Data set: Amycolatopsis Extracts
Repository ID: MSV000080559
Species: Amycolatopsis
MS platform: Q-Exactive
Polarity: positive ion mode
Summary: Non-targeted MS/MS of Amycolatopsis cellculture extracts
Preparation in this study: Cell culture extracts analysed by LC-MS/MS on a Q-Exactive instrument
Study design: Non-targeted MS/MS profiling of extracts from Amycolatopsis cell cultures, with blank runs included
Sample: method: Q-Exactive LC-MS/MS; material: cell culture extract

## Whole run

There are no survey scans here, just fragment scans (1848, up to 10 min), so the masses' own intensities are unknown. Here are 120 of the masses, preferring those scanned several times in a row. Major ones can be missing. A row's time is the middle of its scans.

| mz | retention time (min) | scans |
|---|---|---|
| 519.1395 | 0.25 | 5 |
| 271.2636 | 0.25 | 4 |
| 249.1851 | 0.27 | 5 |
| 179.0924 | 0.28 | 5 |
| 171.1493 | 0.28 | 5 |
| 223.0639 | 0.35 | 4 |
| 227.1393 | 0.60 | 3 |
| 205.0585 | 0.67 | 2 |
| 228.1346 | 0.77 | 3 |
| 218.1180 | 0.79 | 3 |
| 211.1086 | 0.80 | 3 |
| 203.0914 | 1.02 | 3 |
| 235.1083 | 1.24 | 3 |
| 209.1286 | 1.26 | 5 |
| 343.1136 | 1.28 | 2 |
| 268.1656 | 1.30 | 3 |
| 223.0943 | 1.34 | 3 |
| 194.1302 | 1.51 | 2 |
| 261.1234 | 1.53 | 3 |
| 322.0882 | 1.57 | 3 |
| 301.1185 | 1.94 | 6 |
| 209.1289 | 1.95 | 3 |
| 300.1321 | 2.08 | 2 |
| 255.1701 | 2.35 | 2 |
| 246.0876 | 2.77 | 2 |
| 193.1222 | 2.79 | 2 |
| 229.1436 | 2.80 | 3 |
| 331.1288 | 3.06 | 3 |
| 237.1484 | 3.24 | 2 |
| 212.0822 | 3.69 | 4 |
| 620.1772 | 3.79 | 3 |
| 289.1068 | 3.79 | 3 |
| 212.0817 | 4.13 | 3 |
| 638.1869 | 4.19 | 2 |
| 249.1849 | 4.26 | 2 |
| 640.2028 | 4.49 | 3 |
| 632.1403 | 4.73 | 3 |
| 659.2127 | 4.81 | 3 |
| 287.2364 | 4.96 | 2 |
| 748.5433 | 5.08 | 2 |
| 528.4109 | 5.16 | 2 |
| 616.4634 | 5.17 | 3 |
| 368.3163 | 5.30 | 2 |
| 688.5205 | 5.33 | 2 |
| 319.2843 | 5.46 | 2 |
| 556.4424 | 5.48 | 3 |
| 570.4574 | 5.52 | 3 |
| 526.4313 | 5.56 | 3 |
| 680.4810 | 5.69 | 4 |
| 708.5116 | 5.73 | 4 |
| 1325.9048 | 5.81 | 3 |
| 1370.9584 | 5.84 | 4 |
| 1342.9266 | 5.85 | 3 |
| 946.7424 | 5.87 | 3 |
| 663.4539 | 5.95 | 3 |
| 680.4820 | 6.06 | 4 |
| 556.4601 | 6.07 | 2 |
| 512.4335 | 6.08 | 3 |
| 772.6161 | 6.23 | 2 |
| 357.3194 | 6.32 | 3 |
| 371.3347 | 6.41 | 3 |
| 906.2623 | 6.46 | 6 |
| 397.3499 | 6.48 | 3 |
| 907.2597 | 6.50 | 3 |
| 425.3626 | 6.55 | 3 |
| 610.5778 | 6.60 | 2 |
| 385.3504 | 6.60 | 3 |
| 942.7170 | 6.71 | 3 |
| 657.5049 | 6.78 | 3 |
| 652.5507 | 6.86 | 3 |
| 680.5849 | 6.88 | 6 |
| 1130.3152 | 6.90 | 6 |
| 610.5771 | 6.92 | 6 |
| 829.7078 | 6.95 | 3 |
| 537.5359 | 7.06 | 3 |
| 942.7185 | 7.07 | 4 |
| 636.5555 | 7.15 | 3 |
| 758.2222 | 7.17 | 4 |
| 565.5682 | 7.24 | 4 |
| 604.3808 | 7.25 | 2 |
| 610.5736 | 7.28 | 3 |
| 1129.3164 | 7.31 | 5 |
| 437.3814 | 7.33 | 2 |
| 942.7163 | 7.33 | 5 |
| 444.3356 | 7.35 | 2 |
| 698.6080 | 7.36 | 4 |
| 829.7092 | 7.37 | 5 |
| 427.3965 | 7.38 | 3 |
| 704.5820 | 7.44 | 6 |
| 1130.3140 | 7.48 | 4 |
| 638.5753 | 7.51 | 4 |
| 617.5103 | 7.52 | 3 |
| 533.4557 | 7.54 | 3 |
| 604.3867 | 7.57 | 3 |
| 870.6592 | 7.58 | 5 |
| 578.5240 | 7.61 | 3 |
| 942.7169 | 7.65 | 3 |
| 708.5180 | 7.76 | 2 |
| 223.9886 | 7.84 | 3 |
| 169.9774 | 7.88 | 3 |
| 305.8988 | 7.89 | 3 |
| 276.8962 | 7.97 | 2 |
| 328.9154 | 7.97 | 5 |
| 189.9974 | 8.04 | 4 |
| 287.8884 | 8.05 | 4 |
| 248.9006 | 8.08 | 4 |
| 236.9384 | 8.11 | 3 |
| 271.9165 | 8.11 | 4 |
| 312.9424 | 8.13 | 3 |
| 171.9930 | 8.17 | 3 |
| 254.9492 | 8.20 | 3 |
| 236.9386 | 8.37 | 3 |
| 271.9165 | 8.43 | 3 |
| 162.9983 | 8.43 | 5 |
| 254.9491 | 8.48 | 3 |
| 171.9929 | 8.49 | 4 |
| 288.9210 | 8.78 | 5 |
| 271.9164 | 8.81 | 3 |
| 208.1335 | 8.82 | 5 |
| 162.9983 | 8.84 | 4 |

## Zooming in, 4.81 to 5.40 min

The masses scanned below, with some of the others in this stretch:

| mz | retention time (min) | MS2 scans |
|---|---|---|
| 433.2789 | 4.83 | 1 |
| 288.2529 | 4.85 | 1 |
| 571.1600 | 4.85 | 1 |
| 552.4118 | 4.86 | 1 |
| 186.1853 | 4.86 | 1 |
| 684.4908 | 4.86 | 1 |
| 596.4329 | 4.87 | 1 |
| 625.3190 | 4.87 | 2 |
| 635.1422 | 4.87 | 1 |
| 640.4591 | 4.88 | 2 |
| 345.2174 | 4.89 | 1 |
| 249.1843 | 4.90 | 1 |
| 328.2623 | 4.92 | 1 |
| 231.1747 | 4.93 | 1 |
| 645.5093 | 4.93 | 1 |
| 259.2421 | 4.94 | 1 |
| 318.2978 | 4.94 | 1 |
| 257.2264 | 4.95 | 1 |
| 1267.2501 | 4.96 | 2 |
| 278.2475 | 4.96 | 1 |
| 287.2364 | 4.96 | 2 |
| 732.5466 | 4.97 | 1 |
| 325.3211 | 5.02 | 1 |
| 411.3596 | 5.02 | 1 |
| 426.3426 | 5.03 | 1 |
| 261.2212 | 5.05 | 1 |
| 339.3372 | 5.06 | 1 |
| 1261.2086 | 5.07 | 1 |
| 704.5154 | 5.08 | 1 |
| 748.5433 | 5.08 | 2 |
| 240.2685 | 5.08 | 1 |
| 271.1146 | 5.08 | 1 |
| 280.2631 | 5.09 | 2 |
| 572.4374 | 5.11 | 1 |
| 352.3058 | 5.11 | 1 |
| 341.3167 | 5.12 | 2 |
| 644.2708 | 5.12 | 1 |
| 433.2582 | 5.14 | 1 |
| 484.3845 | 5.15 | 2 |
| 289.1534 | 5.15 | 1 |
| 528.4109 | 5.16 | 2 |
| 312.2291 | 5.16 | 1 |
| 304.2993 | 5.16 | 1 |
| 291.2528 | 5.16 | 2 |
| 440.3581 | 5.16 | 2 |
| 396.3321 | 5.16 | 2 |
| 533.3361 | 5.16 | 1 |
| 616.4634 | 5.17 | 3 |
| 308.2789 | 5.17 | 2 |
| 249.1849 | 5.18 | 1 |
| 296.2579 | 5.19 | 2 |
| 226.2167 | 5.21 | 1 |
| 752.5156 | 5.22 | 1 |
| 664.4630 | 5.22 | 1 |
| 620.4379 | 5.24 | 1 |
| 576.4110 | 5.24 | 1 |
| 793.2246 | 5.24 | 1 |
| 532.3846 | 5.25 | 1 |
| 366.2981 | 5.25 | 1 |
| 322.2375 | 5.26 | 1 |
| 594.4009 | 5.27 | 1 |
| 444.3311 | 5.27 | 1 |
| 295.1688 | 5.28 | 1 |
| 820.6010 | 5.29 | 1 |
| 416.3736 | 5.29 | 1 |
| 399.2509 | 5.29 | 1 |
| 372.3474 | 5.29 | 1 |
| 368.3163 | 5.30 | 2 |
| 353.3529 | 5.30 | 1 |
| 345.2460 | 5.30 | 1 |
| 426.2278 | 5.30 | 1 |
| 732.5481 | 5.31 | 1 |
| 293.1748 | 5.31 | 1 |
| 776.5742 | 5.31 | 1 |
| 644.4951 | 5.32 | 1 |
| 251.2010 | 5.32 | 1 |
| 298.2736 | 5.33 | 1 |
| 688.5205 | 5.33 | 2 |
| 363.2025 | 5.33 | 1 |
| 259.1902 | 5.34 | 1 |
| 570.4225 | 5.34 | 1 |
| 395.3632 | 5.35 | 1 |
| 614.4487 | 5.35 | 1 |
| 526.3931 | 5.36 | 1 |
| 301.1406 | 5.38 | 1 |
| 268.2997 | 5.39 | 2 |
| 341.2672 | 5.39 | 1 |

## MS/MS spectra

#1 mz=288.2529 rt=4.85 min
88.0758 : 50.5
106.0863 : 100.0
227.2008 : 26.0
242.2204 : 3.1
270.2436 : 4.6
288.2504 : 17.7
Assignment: Lauryl diethanolamide, CCCCCCCCCCCC(=O)N(CCO)CCO or a close isomer (C16H33NO3, [M+H]+). Confidence 0.99. Class: Fatty Acyls.
Assigned peaks: 88.0758 C4H10NO+; 106.0863 C4H12NO2+; 227.2008 C14H27O2+ loss of C2H7NO; 270.2436 C16H32NO2+ loss of H2O; 288.2504 C16H34NO3+ (precursor)
Candidates for C16H33NO3 [M+H]+, with the chance of each: Lauryl diethanolamide, CCCCCCCCCCCC(=O)N(CCO)CCO 0.16; not listed 0.84

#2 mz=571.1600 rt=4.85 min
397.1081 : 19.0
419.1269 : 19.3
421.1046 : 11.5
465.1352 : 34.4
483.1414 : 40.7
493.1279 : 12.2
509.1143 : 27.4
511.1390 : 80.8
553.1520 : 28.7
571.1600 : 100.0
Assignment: Best ion formula, uncertain: C32H27O10+. Confidence 0.85.
Assigned peaks: 397.1081 C25H17O5+; 419.1269 C28H19O4+; 465.1352 C29H21O6+; 483.1414 C29H23O7+ loss of C3H4O3; 493.1279 C30H21O7+ loss of C2H6O3; 511.1390 C30H23O8+ loss of C2H4O2; 553.1520 C32H25O9+ loss of H2O; 571.1600 C32H27O10+ (precursor)

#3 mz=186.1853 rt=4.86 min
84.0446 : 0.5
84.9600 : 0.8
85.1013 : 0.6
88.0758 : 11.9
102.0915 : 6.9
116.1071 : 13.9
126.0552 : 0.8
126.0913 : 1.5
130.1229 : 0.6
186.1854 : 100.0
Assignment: C11H24NO+; most likely C11H23NO as [M+H]+. No structure assigned. Confidence 0.97.
Assigned peaks: 85.1013 C6H13+; 88.0758 C4H10NO+ loss of C7H14; 102.0915 C5H12NO+ loss of C6H12; 116.1071 C6H14NO+ loss of C5H10; 130.1229 C7H16NO+ loss of C4H8; 186.1854 C11H24NO+ (precursor)
Candidates for C11H23NO [M+H]+, with the chance of each: undecanamide, CCCCCCCCCCC(N)=O 0.49; not listed 0.51

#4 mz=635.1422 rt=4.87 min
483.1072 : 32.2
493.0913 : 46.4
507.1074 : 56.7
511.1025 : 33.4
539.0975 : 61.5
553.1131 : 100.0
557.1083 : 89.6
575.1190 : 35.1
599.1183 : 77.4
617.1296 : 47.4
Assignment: C32H27O14+; most likely C32H26O14 as [M+H]+. No structure assigned. Confidence 0.97.
Assigned peaks: 483.1072 C28H19O8+; 493.0913 C29H17O8+; 507.1074 C30H19O8+; 511.1025 C29H19O9+; 539.0975 C30H19O10+; 553.1131 C31H21O10+; 557.1083 C30H21O11+ loss of C2H6O3; 575.1190 C30H23O12+ loss of C2H4O2; 599.1183 C32H23O12+ loss of 2 H2O; 617.1296 C32H25O13+ loss of H2O
Candidates for C32H26O14 [M+H]+, with the chance of each: Actinorhodin, CC1OC(CC(=O)O)Cc2c1c(O)c1c(O)c(-c3cc(=O)c4c(=O)c5c(c(=O)c=4c3=O)C(C)OC(CC(=O)O)C5)cc(O)c1c2O 0.45; CC1OC(CC(=O)O)Cc2c1c(O)c1c(O)cc(-c3cc(=O)c4c(=O)c5c(c(=O)c=4c3=O)CC(CC(=O)O)OC5C)c(O)c1c2O 0.08; CC1OC(CC(=O)O)Cc2c1c(O)c1c(O)cc(-c3cc(=O)c4c(=O)c5c(c(=O)c=4c3=O)C(C)OC(CC(=O)O)C5)c(O)c1c2O 0.05; not listed 0.42

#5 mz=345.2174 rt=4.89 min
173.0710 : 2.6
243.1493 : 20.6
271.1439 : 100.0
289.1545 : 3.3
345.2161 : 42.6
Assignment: C20H29N2O3+; most likely C20H28N2O3 as [M+H]+. No structure assigned. Confidence 0.97.
Assigned peaks: 243.1493 C15H19N2O+; 271.1439 C16H19N2O2+ loss of C4H10O; 345.2161 C20H29N2O3+ (precursor)

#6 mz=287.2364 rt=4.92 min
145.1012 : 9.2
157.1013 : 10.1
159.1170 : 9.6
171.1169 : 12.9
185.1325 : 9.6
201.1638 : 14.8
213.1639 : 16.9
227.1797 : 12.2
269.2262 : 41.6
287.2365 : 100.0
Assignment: Ion formula C20H31O+; adduct and structure open. Confidence 1.00. Class: Prenol lipids.
Assigned peaks: 145.1012 C11H13+; 157.1013 C12H13+; 159.1170 C12H15+; 171.1169 C13H15+; 185.1325 C14H17+; 201.1638 C15H21+ loss of C5H10O; 213.1639 C16H21+ loss of C4H10O; 227.1797 C17H23+ loss of C3H8O; 269.2262 C20H29+ loss of H2O; 287.2365 C20H31O+ (precursor)

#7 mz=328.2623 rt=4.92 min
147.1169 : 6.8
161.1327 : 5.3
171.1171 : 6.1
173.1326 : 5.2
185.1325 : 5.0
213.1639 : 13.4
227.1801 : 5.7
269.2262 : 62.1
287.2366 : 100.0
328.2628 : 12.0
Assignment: Best ion formula, uncertain: C22H34NO+. Another ion of the same compound would help confirm this. Confidence 0.80.
Assigned peaks: 147.1169 C11H15+; 161.1327 C12H17+; 171.1171 C13H15+; 173.1326 C13H17+; 185.1325 C14H17+; 213.1639 C16H21+; 227.1801 C17H23+; 269.2262 C20H29+ loss of C2H5NO; 287.2366 C20H31O+ loss of C2H3N; 328.2628 C22H34NO+ (precursor)

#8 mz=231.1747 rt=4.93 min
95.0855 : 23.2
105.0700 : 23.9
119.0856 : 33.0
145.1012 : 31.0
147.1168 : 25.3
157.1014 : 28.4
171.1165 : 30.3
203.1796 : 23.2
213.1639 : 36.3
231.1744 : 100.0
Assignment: Ion formula C16H23O+; adduct and structure open. May be an in-source fragment. Confidence 1.00.
Assigned peaks: 95.0855 C7H11+; 105.0700 C8H9+; 119.0856 C9H11+; 145.1012 C11H13+ loss of C5H10O; 147.1168 C11H15+ loss of C5H8O; 157.1014 C12H13+ loss of C4H10O; 171.1165 C13H15+ loss of C3H8O; 203.1796 C15H23+ loss of CO; 213.1639 C16H21+ loss of H2O; 231.1744 C16H23O+ (precursor)

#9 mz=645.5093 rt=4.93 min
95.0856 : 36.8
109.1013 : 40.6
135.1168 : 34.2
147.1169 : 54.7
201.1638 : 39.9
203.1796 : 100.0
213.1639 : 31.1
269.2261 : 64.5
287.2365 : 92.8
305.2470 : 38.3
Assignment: Ion formula C40H69O6+; adduct and structure open. Confidence 0.97.
Assigned peaks: 95.0856 C7H11+; 109.1013 C8H13+; 135.1168 C10H15+; 147.1169 C11H15+; 201.1638 C15H21+; 203.1796 C15H23+; 213.1639 C16H21+; 269.2261 C20H29+; 287.2365 C20H31O+; 305.2470 C20H33O2+

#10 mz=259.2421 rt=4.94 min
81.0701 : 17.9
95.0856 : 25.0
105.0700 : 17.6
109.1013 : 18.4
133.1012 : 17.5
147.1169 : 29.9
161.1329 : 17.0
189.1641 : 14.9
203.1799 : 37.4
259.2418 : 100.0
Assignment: Ion formula C19H31+; adduct and structure open. Confidence 0.95.
Assigned peaks: 81.0701 C6H9+; 95.0856 C7H11+; 105.0700 C8H9+; 109.1013 C8H13+; 133.1012 C10H13+; 147.1169 C11H15+; 161.1329 C12H17+ loss of C7H14; 189.1641 C14H21+ loss of C5H10; 203.1799 C15H23+ loss of C4H8; 259.2418 C19H31+ (precursor)

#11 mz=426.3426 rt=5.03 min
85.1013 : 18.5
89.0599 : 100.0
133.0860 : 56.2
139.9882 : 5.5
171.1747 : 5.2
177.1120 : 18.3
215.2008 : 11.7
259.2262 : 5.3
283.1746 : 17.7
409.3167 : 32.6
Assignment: [M+NH4]+ of C21H44O7; best candidate, uncertain: CCCCCCCCCOCCOCCOCCOCCOCCOCCO. Confidence 0.66. Class: Organooxygen compounds.
Assigned peaks: 85.1013 C6H13+; 89.0599 C4H9O2+; 133.0860 C6H13O3+; 171.1747 C11H23O+; 177.1120 C8H17O4+; 215.2008 C13H27O2+; 283.1746 C12H27O7+; 409.3167 C21H45O7+ loss of NH3
Candidates for C21H44O7 [M+NH4]+, with the chance of each: CCCCCCCCCOCCOCCOCCOCCOCCOCCO 0.66; not listed 0.34

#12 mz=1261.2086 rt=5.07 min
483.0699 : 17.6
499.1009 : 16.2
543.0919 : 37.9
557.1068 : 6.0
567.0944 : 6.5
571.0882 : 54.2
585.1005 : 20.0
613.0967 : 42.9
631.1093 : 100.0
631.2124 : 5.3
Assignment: Best ion formula, uncertain: C64H45O28+. Some main peaks are unassigned, so the spectrum may be mixed.

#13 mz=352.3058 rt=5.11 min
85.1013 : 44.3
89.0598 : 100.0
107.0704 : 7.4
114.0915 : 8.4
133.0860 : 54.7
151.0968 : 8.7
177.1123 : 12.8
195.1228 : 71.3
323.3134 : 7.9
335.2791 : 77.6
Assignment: C18H42NO5+; most likely C18H38O5 as [M+NH4]+. No structure assigned. Confidence 0.99. Class: Organooxygen compounds.
Assigned peaks: 85.1013 C6H13+; 107.0704 C4H11O3+; 151.0968 C6H15O4+; 195.1228 C8H19O5+; 335.2791 C18H39O5+ loss of NH3
Candidates for C18H38O5 [M+NH4]+, with the chance of each: 2-[2-[2-(2-decoxyethoxy)ethoxy]ethoxy]ethanol, CCCCCCCCCCOCCOCCOCCOCCO 0.37; 2-[2-[2-[2-(8-methylnonoxy)ethoxy]ethoxy]ethoxy]ethanol, CC(C)CCCCCCCOCCOCCOCCOCCO 0.05; not listed 0.58

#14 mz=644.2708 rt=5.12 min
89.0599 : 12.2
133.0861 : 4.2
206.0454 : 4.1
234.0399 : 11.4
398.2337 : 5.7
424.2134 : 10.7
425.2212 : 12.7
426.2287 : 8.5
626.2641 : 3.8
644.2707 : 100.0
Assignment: Tentative formulas, best first: C33H42NO12+ 0.58. If C33H42NO12+: fragment formulas: 626.2641 C33H40NO11+, 426.2287 C25H32NO5+, 424.2134 C25H30NO5+, 398.2337 C24H32NO4+, 234.0399 C11H8NO5+, 206.0454 C10H8NO4+, 133.0861 C6H13O3+, 89.0599 C4H9O2+.

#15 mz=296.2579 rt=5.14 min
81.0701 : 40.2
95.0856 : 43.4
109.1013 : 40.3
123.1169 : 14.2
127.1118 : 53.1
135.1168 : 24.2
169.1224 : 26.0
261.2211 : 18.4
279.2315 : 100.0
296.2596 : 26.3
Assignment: Ion formula C18H34NO2+; adduct and structure open. Confidence 0.99.
Assigned peaks: 81.0701 C6H9+; 95.0856 C7H11+; 109.1013 C8H13+; 123.1169 C9H15+; 127.1118 C8H15O+; 135.1168 C10H15+; 169.1224 C10H17O2+; 261.2211 C18H29O+ loss of H2O + NH3; 279.2315 C18H31O2+ loss of NH3; 296.2596 C18H34NO2+ (precursor)

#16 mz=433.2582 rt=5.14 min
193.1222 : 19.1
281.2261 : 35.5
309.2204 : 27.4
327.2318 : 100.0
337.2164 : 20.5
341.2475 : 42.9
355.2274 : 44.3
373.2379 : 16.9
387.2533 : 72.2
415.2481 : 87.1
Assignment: Ion formula C25H37O6+; adduct and structure open. Confidence 0.99.
Assigned peaks: 193.1222 C12H17O2+; 281.2261 C21H29+; 309.2204 C22H29O+; 327.2318 C22H31O2+; 337.2164 C23H29O2+; 341.2475 C23H33O2+ loss of C2H4O4; 355.2274 C23H31O3+ loss of C2H6O3; 373.2379 C23H33O4+ loss of C2H4O2; 387.2533 C24H35O4+ loss of CH2O2; 415.2481 C25H35O5+ loss of H2O

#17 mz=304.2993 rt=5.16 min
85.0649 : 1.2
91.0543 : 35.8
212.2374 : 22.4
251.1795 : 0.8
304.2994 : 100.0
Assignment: Ion formula C21H38N+; adduct and structure open. Confidence 1.00.
Assigned peaks: 91.0543 C7H7+; 212.2374 C14H30N+ loss of C7H8; 304.2994 C21H38N+ (precursor)

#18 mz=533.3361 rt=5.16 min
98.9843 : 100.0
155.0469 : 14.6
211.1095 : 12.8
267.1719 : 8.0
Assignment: Ion formula C24H55O8P2+; adduct and structure open. Confidence 0.99. Class: Organic phosphoric acids and derivatives.
Assigned peaks: 98.9843 H4O4P+; 155.0469 C4H12O4P+; 211.1095 C8H20O4P+; 267.1719 C12H28O4P+

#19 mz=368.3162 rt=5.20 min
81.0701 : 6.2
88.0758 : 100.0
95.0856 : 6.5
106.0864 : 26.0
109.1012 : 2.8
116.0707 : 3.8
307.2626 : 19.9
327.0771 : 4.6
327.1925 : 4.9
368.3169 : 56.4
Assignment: Tentatively the lipid FA 18:2 amide of diethanolamine (C22H41NO3, [M+H]+). Confidence 0.68.
Assigned peaks: 81.0701 C6H9+; 88.0758 C4H10NO+; 95.0856 C7H11+; 106.0864 C4H12NO2+; 307.2626 C20H35O2+ loss of C2H7NO; 368.3169 C22H42NO3+ (precursor)

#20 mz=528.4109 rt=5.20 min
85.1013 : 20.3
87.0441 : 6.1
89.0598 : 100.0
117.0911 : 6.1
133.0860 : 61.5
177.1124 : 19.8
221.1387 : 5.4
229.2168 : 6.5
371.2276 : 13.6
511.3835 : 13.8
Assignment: [M+NH4]+ of C26H54O9; a weak lead is CCCCCCCCCCOCCOCCOCCOCCOCCOCCOCCOCCO or something close to it. Confidence 0.70. Class: Organooxygen compounds.
Assigned peaks: 85.1013 C6H13+; 87.0441 C4H7O2+; 89.0598 C4H9O2+; 117.0911 C6H13O2+; 133.0860 C6H13O3+; 177.1124 C8H17O4+; 221.1387 C10H21O5+; 229.2168 C14H29O2+; 371.2276 C16H35O9+; 511.3835 C26H55O9+ loss of NH3

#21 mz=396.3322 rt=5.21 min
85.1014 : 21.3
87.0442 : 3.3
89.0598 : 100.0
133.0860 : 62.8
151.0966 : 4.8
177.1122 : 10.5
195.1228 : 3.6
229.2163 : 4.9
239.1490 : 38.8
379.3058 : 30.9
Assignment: [M+NH4]+ of C20H42O6; a weak lead is 2-[2-[2-[2-(2-decoxyethoxy)ethoxy]ethoxy]ethoxy]ethanol, CCCCCCCCCCOCCOCCOCCOCCOCCO or something close to it. Confidence 0.51. Class: Organooxygen compounds.
Assigned peaks: 85.1014 C6H13+; 89.0598 C4H9O2+; 133.0860 C6H13O3+; 151.0966 C6H15O4+; 177.1122 C8H17O4+; 239.1490 C10H23O6+; 379.3058 C20H43O6+ loss of NH3

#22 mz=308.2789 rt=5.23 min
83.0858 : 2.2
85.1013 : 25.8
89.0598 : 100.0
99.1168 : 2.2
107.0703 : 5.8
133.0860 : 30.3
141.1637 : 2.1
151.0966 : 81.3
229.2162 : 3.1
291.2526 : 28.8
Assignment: [M+NH4]+ of C16H34O4; a weak lead is 2-[2-(2-decoxyethoxy)ethoxy]ethanol, CCCCCCCCCCOCCOCCOCCO or something close to it. Confidence 0.56.
Assigned peaks: 85.1013 C6H13+; 107.0703 C4H11O3+; 151.0966 C6H15O4+; 291.2526 C16H35O4+ loss of NH3

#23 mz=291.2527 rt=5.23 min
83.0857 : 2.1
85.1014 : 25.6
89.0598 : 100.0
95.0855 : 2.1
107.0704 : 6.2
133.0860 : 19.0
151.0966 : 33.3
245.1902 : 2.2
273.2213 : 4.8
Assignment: Comes out with scan 22, and together they fit one molecule, C16H34O4, as [M+NH4]+ there and [M+H]+ here. That would make the ion C16H35O4+.
Assigned peaks: 85.1014 C6H13+; 107.0704 C4H11O3+; 151.0966 C6H15O4+

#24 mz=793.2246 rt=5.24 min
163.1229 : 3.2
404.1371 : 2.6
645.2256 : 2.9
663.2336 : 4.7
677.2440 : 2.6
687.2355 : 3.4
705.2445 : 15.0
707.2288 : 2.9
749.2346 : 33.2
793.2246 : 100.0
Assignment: Neutral losses: CO2 to 749.2346. Fragments with one fitting formula: 163.1229 C10H15N2+.

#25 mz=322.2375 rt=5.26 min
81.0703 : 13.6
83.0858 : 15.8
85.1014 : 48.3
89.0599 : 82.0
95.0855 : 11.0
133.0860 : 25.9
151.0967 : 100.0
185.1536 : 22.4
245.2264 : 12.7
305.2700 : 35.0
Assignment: Best ion formula, uncertain: C19H32NO3+. Confidence 0.61.
Assigned peaks: 81.0703 C6H9+; 83.0858 C6H11+; 85.1014 C6H13+; 95.0855 C7H11+; 185.1536 C11H21O2+; 245.2264 C18H29+ loss of CH3NO3

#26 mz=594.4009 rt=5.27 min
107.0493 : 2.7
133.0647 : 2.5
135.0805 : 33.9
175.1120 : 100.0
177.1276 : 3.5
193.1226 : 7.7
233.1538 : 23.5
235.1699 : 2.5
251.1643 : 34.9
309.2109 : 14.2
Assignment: C33H56NO8+; most likely C33H52O8 as [M+NH4]+. No structure assigned. Confidence 0.92. Class: Benzene and substituted derivatives.
Assigned peaks: 135.0805 C9H11O+; 175.1120 C12H15O+; 193.1226 C12H17O2+; 233.1538 C15H21O2+; 251.1643 C15H23O3+; 309.2109 C21H27NO+•

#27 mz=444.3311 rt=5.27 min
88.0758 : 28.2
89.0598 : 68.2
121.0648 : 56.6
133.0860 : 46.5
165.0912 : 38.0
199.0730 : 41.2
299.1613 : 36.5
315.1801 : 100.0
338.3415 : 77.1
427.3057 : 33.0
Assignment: Ion formula C24H46NO6+; adduct and structure open. Confidence 1.00. Class: Benzene and substituted derivatives.
Assigned peaks: 121.0648 C8H9O+; 165.0912 C10H13O2+; 315.1801 C16H27O6+; 338.3415 C22H44NO+; 427.3057 C24H43O6+ loss of NH3

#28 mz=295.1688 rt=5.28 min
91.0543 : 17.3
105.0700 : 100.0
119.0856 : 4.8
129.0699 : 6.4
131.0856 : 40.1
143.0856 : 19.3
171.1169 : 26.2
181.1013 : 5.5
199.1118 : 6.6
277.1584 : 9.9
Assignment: Ion formula C20H23O2+; adduct and structure open. Confidence 1.00.
Assigned peaks: 91.0543 C7H7+; 105.0700 C8H9+; 119.0856 C9H11+; 129.0699 C10H9+; 131.0856 C10H11+; 143.0856 C11H11+; 171.1169 C13H15+; 181.1013 C14H13+; 199.1118 C14H15O+ loss of C6H8O; 277.1584 C20H21O+ loss of H2O

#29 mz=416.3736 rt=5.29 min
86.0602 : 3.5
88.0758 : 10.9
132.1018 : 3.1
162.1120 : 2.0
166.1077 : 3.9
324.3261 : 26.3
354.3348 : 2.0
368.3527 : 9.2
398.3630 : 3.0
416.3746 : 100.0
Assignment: Best ion formula, uncertain: C24H50NO4+. Confidence 0.90.
Assigned peaks: 86.0602 C4H8NO+; 88.0758 C4H10NO+; 132.1018 C6H14NO2+; 162.1120 C7H16NO3+; 166.1077 C6H16NO4+; 324.3261 C21H42NO+ loss of C3H8O3; 354.3348 C22H44NO2+ loss of C2H6O2; 368.3527 C23H46NO2+ loss of CH4O2; 398.3630 C24H48NO3+ loss of H2O; 416.3746 C24H50NO4+ (precursor)

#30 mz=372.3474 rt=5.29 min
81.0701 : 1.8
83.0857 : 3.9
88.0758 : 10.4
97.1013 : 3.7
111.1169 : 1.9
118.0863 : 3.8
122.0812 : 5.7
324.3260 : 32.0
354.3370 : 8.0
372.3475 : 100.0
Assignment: [M+H]+ of C22H45NO3; a weak lead is N,N-bis(2-hydroxyethyl)octadec-9-en-1-amine oxide, CCCCCCCCC=CCCCCCCCC[N+]([O-])(CCO)CCO or something close to it. Confidence 0.54.
Assigned peaks: 81.0701 C6H9+; 83.0857 C6H11+; 88.0758 C4H10NO+; 97.1013 C7H13+; 111.1169 C8H15+; 118.0863 C5H12NO2+; 122.0812 C4H12NO3+; 324.3260 C21H42NO+ loss of CH4O2; 354.3370 C22H44NO2+ loss of H2O; 372.3475 C22H46NO3+ (precursor)

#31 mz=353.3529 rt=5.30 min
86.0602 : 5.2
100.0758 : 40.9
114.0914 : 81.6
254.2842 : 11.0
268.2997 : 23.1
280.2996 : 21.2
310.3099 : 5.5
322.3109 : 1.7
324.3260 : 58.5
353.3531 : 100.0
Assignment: C22H45N2O+; most likely C22H44N2O as [M+H]+. No structure assigned. Confidence 0.76.
Assigned peaks: 86.0602 C4H8NO+; 100.0758 C5H10NO+; 114.0914 C6H12NO+; 254.2842 C17H36N+ loss of C5H9NO; 268.2997 C18H38N+ loss of C4H7NO; 280.2996 C19H38N+ loss of C3H7NO; 310.3099 C20H40NO+ loss of C2H5N; 324.3260 C21H42NO+ loss of CH3N; 353.3531 C22H45N2O+ (precursor)

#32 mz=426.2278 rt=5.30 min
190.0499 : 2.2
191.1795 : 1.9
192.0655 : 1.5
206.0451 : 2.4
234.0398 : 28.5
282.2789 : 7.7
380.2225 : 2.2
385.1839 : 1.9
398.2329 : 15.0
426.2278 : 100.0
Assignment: [M+H]+ of C25H31NO5; best candidate, uncertain: Saccharoquinoline, CC1(C)CCCC2(C)C1CCC1(C)Oc3c(O)c(O)c4nc(C(=O)O)ccc4c3CC12. Confidence 0.55.
Assigned peaks: 190.0499 C10H8NO3+; 191.1795 C14H23+; 192.0655 C10H10NO3+; 206.0451 C10H8NO4+; 234.0398 C11H8NO5+; 380.2225 C24H30NO3+ loss of CH2O2; 398.2329 C24H32NO4+ loss of CO; 426.2278 C25H32NO5+ (precursor)
Candidates for C25H31NO5 [M+H]+, with the chance of each: Saccharoquinoline, CC1(C)CCCC2(C)C1CCC1(C)Oc3c(O)c(O)c4nc(C(=O)O)ccc4c3CC12 0.55; not listed 0.45

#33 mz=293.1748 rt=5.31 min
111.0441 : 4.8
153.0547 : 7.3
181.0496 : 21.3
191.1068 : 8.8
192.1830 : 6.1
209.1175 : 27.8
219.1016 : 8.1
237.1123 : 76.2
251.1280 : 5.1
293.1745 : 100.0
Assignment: C17H25O4+; most likely C17H24O4 as [M+H]+. No structure assigned. Confidence 0.80.
Assigned peaks: 111.0441 C6H7O2+; 153.0547 C8H9O3+; 181.0496 C9H9O4+; 191.1068 C12H15O2+; 209.1175 C12H17O3+ loss of C5H8O; 219.1016 C13H15O3+ loss of C4H10O; 237.1123 C13H17O4+ loss of C4H8; 251.1280 C14H19O4+ loss of C3H6; 293.1745 C17H25O4+ (precursor)

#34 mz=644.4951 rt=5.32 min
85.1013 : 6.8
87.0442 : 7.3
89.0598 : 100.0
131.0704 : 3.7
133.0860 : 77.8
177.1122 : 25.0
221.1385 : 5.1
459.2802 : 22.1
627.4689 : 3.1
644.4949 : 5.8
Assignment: Level 3: related to the [M+NH4]+ ion of Polidocanol, CCCCCCCCCCCCOCCOCCOCCOCCOCCOCCOCCOCCOCCO, with +C2H4O (+44.0262 Da). (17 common, 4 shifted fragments) Likely C32H66O11, observed as [M+NH4]+. The scaffold is a hypothesis.
Assigned peaks: 85.1013 C6H13+; 87.0442 C4H7O2+; 89.0598 C4H9O2+; 131.0704 C6H11O3+; 133.0860 C6H13O3+; 177.1122 C8H17O4+; 221.1385 C10H21O5+; 459.2802 C20H43O11+; 627.4689 C32H67O11+ loss of NH3; 644.4949 C32H70NO11+ (precursor)

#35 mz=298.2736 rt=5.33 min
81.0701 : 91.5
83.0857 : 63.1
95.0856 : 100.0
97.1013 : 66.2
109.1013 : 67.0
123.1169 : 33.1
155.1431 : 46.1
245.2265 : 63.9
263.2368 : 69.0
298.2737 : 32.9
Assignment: Ion formula C18H36NO2+; adduct and structure open. Confidence 1.00. Class: Fatty Acyls.
Assigned peaks: 81.0701 C6H9+; 83.0857 C6H11+; 95.0856 C7H11+; 97.1013 C7H13+; 109.1013 C8H13+; 123.1169 C9H15+; 155.1431 C10H19O+; 245.2265 C18H29+ loss of 2 H2O + NH3; 263.2368 C18H31O+ loss of H2O + NH3; 298.2737 C18H36NO2+ (precursor)

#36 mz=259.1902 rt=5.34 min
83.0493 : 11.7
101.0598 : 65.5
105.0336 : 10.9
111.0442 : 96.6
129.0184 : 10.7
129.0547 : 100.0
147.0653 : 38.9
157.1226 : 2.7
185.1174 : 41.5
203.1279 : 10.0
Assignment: dibutyladipate, C14H26O4, [M+H]+, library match (level 2). SMILES CCCCOC(=O)CCCCC(=O)OCCCC. Belongs to Fatty Acyls.
Assigned peaks: 83.0493 C5H7O+; 101.0598 C5H9O2+ (*C(=O)OCCCC); 105.0336 C7H5O+; 111.0442 C6H7O2+; 129.0547 C6H9O3+; 147.0653 C6H11O4+; 157.1226 C9H17O2+ (*CCCCC(=O)OCCCC); 185.1174 C10H17O3+ (*C(=O)CCCCC(=O)OCCCC); 203.1279 C10H19O4+ (*OC(=O)CCCCC(=O)OCCCC)

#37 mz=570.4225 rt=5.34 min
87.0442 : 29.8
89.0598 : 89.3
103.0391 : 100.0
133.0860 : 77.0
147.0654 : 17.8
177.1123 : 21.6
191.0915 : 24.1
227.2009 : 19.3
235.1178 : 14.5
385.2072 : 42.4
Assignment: C28H60NO10+; most likely C28H56O10 as [M+NH4]+. No structure assigned. Confidence 0.95. Class: Carboxylic acids and derivatives.
Assigned peaks: 87.0442 C4H7O2+; 89.0598 C4H9O2+; 103.0391 C4H7O3+; 133.0860 C6H13O3+; 147.0654 C6H11O4+; 177.1123 C8H17O4+; 191.0915 C8H15O5+; 227.2009 C14H27O2+; 235.1178 C10H19O6+; 385.2072 C16H33O10+
Candidates for C28H56O10 [M+NH4]+, with the chance of each: CCCCCCCCCCCCOC(=O)COCCOCCOCCOCCOCCOCCOCCO (in silico) 0.12; CCCCCCCCCCCCOCCOCCOCCOCCOCCOCCOCCOCC(=O)O 0.05; not listed 0.83

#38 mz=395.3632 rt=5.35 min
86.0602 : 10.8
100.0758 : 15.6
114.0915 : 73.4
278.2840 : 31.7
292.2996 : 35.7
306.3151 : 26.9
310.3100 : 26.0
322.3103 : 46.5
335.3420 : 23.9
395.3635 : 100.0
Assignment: Ion formula C24H47N2O2+; adduct and structure open. Confidence 0.97.
Assigned peaks: 86.0602 C4H8NO+; 100.0758 C5H10NO+; 114.0915 C6H12NO+; 278.2840 C19H36N+; 292.2996 C20H38N+; 306.3151 C21H40N+ loss of C3H7NO2; 310.3100 C20H40NO+ loss of C4H7NO; 322.3103 C21H40NO+ loss of C3H7NO; 335.3420 C22H43N2+ loss of C2H4O2; 395.3635 C24H47N2O2+ (precursor)

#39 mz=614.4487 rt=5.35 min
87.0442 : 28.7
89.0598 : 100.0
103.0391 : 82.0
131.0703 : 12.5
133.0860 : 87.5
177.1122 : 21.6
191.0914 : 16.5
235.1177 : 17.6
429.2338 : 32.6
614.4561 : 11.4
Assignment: C30H64NO11+; most likely C30H60O11 as [M+NH4]+. No structure assigned. Confidence 0.94.
Assigned peaks: 87.0442 C4H7O2+; 89.0598 C4H9O2+; 103.0391 C4H7O3+; 131.0703 C6H11O3+; 133.0860 C6H13O3+; 177.1122 C8H17O4+; 191.0914 C8H15O5+; 235.1177 C10H19O6+; 429.2338 C18H37O11+
Candidates for C30H60O11 [M+NH4]+, with the chance of each: CCCCCCCCCCCCOCCOCCOCCOCCOCCOCCOCCOCCOCC(=O)O 0.10; CCCCCCCCOCCOCCOCCOCCOCCOCCOCCOCCOCC(=O)OC(C)(C)C 0.08; not listed 0.82

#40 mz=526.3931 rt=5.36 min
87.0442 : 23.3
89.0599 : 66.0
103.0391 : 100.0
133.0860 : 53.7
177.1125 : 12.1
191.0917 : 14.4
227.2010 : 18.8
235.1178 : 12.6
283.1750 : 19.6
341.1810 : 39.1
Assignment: C26H56NO9+; most likely C26H52O9 as [M+NH4]+. No structure assigned. Confidence 0.97. Class: Carboxylic acids and derivatives.
Assigned peaks: 87.0442 C4H7O2+; 89.0599 C4H9O2+; 103.0391 C4H7O3+; 133.0860 C6H13O3+; 177.1125 C8H17O4+; 191.0917 C8H15O5+; 227.2010 C14H27O2+; 235.1178 C10H19O6+; 283.1750 C12H27O7+; 341.1810 C14H29O9+
Candidates for C26H52O9 [M+NH4]+, with the chance of each: CCCCCCCCCCCCOC(=O)COCCOCCOCCOCCOCCOCCO (in silico) 0.12; not listed 0.88

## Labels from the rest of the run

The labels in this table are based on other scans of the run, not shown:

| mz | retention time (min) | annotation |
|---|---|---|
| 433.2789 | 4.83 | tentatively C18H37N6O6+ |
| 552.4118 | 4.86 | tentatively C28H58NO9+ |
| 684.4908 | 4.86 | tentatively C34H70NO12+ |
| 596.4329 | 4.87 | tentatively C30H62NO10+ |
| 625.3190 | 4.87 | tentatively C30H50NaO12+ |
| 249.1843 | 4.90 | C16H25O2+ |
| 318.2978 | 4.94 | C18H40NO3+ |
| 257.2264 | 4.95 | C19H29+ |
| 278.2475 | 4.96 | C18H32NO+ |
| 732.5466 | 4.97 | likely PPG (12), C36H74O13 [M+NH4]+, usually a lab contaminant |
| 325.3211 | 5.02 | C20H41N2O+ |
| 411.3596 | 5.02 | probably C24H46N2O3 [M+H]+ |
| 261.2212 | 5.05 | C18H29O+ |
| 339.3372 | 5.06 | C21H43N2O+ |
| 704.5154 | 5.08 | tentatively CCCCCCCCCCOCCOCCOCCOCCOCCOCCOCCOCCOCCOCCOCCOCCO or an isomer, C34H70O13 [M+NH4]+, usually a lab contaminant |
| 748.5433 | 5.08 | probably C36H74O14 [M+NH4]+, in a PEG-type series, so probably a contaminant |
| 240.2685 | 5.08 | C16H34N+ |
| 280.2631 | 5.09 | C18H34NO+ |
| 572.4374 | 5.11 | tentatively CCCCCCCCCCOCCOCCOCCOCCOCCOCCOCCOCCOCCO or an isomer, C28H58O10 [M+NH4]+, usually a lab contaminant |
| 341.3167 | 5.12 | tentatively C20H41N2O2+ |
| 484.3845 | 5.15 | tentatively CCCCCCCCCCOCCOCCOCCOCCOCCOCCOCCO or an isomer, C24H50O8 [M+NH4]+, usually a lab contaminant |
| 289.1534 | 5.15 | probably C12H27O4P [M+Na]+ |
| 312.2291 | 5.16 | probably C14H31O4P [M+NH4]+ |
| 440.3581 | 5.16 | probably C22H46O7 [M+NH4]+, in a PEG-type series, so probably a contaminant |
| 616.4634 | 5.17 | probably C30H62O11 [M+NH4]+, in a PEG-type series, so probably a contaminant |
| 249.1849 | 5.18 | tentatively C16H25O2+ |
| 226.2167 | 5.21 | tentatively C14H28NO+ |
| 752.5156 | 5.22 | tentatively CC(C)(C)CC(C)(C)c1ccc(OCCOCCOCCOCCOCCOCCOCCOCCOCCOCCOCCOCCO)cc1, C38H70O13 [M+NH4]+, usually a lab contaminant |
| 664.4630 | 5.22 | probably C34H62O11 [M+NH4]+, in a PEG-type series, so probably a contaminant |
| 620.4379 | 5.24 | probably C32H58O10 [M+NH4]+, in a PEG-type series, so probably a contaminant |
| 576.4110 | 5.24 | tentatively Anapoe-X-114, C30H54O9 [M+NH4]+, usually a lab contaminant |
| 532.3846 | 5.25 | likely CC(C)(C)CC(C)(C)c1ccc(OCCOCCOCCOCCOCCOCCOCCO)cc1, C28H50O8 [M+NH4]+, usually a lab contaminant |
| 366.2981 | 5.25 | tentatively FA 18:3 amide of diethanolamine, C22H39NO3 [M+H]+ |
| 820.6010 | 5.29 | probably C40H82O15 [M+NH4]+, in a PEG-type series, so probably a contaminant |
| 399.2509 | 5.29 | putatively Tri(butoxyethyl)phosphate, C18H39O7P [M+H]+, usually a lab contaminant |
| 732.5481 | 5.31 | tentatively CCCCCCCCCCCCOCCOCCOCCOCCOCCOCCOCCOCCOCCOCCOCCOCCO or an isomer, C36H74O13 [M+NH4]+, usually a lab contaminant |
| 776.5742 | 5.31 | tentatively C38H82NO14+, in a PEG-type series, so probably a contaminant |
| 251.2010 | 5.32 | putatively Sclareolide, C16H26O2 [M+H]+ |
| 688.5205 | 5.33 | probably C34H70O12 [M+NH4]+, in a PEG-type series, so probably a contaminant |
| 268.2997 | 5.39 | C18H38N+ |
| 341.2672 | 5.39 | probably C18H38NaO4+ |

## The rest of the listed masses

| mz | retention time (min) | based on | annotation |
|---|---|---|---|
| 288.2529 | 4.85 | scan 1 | Lauryl diethanolamide or an isomer, C16H33NO3 [M+H]+, usually a lab contaminant |
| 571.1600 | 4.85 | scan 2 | tentatively C32H27O10+ |
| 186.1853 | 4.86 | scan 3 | probably C11H23NO [M+H]+ |
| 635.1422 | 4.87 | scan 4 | probably C32H26O14 [M+H]+ |
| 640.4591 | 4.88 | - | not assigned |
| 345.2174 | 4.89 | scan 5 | probably C20H28N2O3 [M+H]+ |
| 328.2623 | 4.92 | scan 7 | tentatively C22H34NO+ |
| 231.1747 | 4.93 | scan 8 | C16H23O+ |
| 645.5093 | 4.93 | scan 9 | C40H69O6+ |
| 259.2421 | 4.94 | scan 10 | C19H31+ |
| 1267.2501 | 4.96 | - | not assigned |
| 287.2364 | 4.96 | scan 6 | C20H31O+ |
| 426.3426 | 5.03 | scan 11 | tentatively CCCCCCCCCOCCOCCOCCOCCOCCOCCO, C21H44O7 [M+NH4]+, usually a lab contaminant |
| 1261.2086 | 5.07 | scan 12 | tentatively C64H45O28+ (the spectrum may be mixed) |
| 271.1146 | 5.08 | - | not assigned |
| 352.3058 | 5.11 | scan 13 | probably C18H38O5 [M+NH4]+, in a PEG-type series, so probably a contaminant |
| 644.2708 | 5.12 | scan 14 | not assigned |
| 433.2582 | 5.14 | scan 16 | C25H37O6+ |
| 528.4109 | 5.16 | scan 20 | tentatively CCCCCCCCCCOCCOCCOCCOCCOCCOCCOCCOCCO or an isomer, C26H54O9 [M+NH4]+, usually a lab contaminant |
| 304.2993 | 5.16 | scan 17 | C21H38N+ |
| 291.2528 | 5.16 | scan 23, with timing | probably [M+H]+ of the molecule that gives 308.2789 (tentatively 2-[2-(2-decoxyethoxy)ethoxy]ethanol or an isomer), usually a lab contaminant |
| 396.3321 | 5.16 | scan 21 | tentatively 2-[2-[2-[2-(2-decoxyethoxy)ethoxy]ethoxy]ethoxy]ethanol or an isomer, C20H42O6 [M+NH4]+, usually a lab contaminant |
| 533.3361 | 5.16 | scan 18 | C24H55O8P2+ |
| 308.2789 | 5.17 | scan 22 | tentatively 2-[2-(2-decoxyethoxy)ethoxy]ethanol or an isomer, C16H34O4 [M+NH4]+, usually a lab contaminant |
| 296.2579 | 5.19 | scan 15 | C18H34NO2+ |
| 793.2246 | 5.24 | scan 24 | not assigned |
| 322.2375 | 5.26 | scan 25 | tentatively C19H32NO3+ |
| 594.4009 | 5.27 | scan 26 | probably C33H52O8 [M+NH4]+ |
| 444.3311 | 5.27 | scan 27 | C24H46NO6+, in a PEG-type series, so probably a contaminant |
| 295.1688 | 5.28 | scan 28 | C20H23O2+ |
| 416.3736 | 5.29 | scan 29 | tentatively C24H50NO4+ |
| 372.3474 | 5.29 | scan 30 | tentatively N,N-bis(2-hydroxyethyl)octadec-9-en-1-amine oxide or an isomer, C22H45NO3 [M+H]+, usually a lab contaminant |
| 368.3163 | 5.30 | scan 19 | tentatively FA 18:2 amide of diethanolamine, C22H41NO3 [M+H]+, usually a lab contaminant |
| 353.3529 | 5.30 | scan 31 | probably C22H44N2O [M+H]+ |
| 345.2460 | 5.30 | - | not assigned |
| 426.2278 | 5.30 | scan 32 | tentatively Saccharoquinoline, C25H31NO5 [M+H]+ |
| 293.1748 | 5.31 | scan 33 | probably C17H24O4 [M+H]+ |
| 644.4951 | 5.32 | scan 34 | probably C32H66O11 [M+NH4]+, in a PEG-type series, so probably a contaminant |
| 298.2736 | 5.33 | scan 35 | C18H36NO2+ |
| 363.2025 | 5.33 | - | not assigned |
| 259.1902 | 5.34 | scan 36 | putatively dibutyladipate, C14H26O4 [M+H]+, usually a lab contaminant |
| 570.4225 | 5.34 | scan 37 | probably C28H56O10 [M+NH4]+ |
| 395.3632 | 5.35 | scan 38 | C24H47N2O2+ |
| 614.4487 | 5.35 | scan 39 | probably C30H60O11 [M+NH4]+ |
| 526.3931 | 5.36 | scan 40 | probably C26H52O9 [M+NH4]+ |
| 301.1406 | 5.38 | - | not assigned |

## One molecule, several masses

- At 5.17 min, 2 masses probably come from one molecule, tentatively 2-[2-(2-decoxyethoxy)ethoxy]ethanol or an isomer (C16H34O4), usually a lab contaminant: 308.2789 [M+NH4]+ and 291.2528 [M+H]+.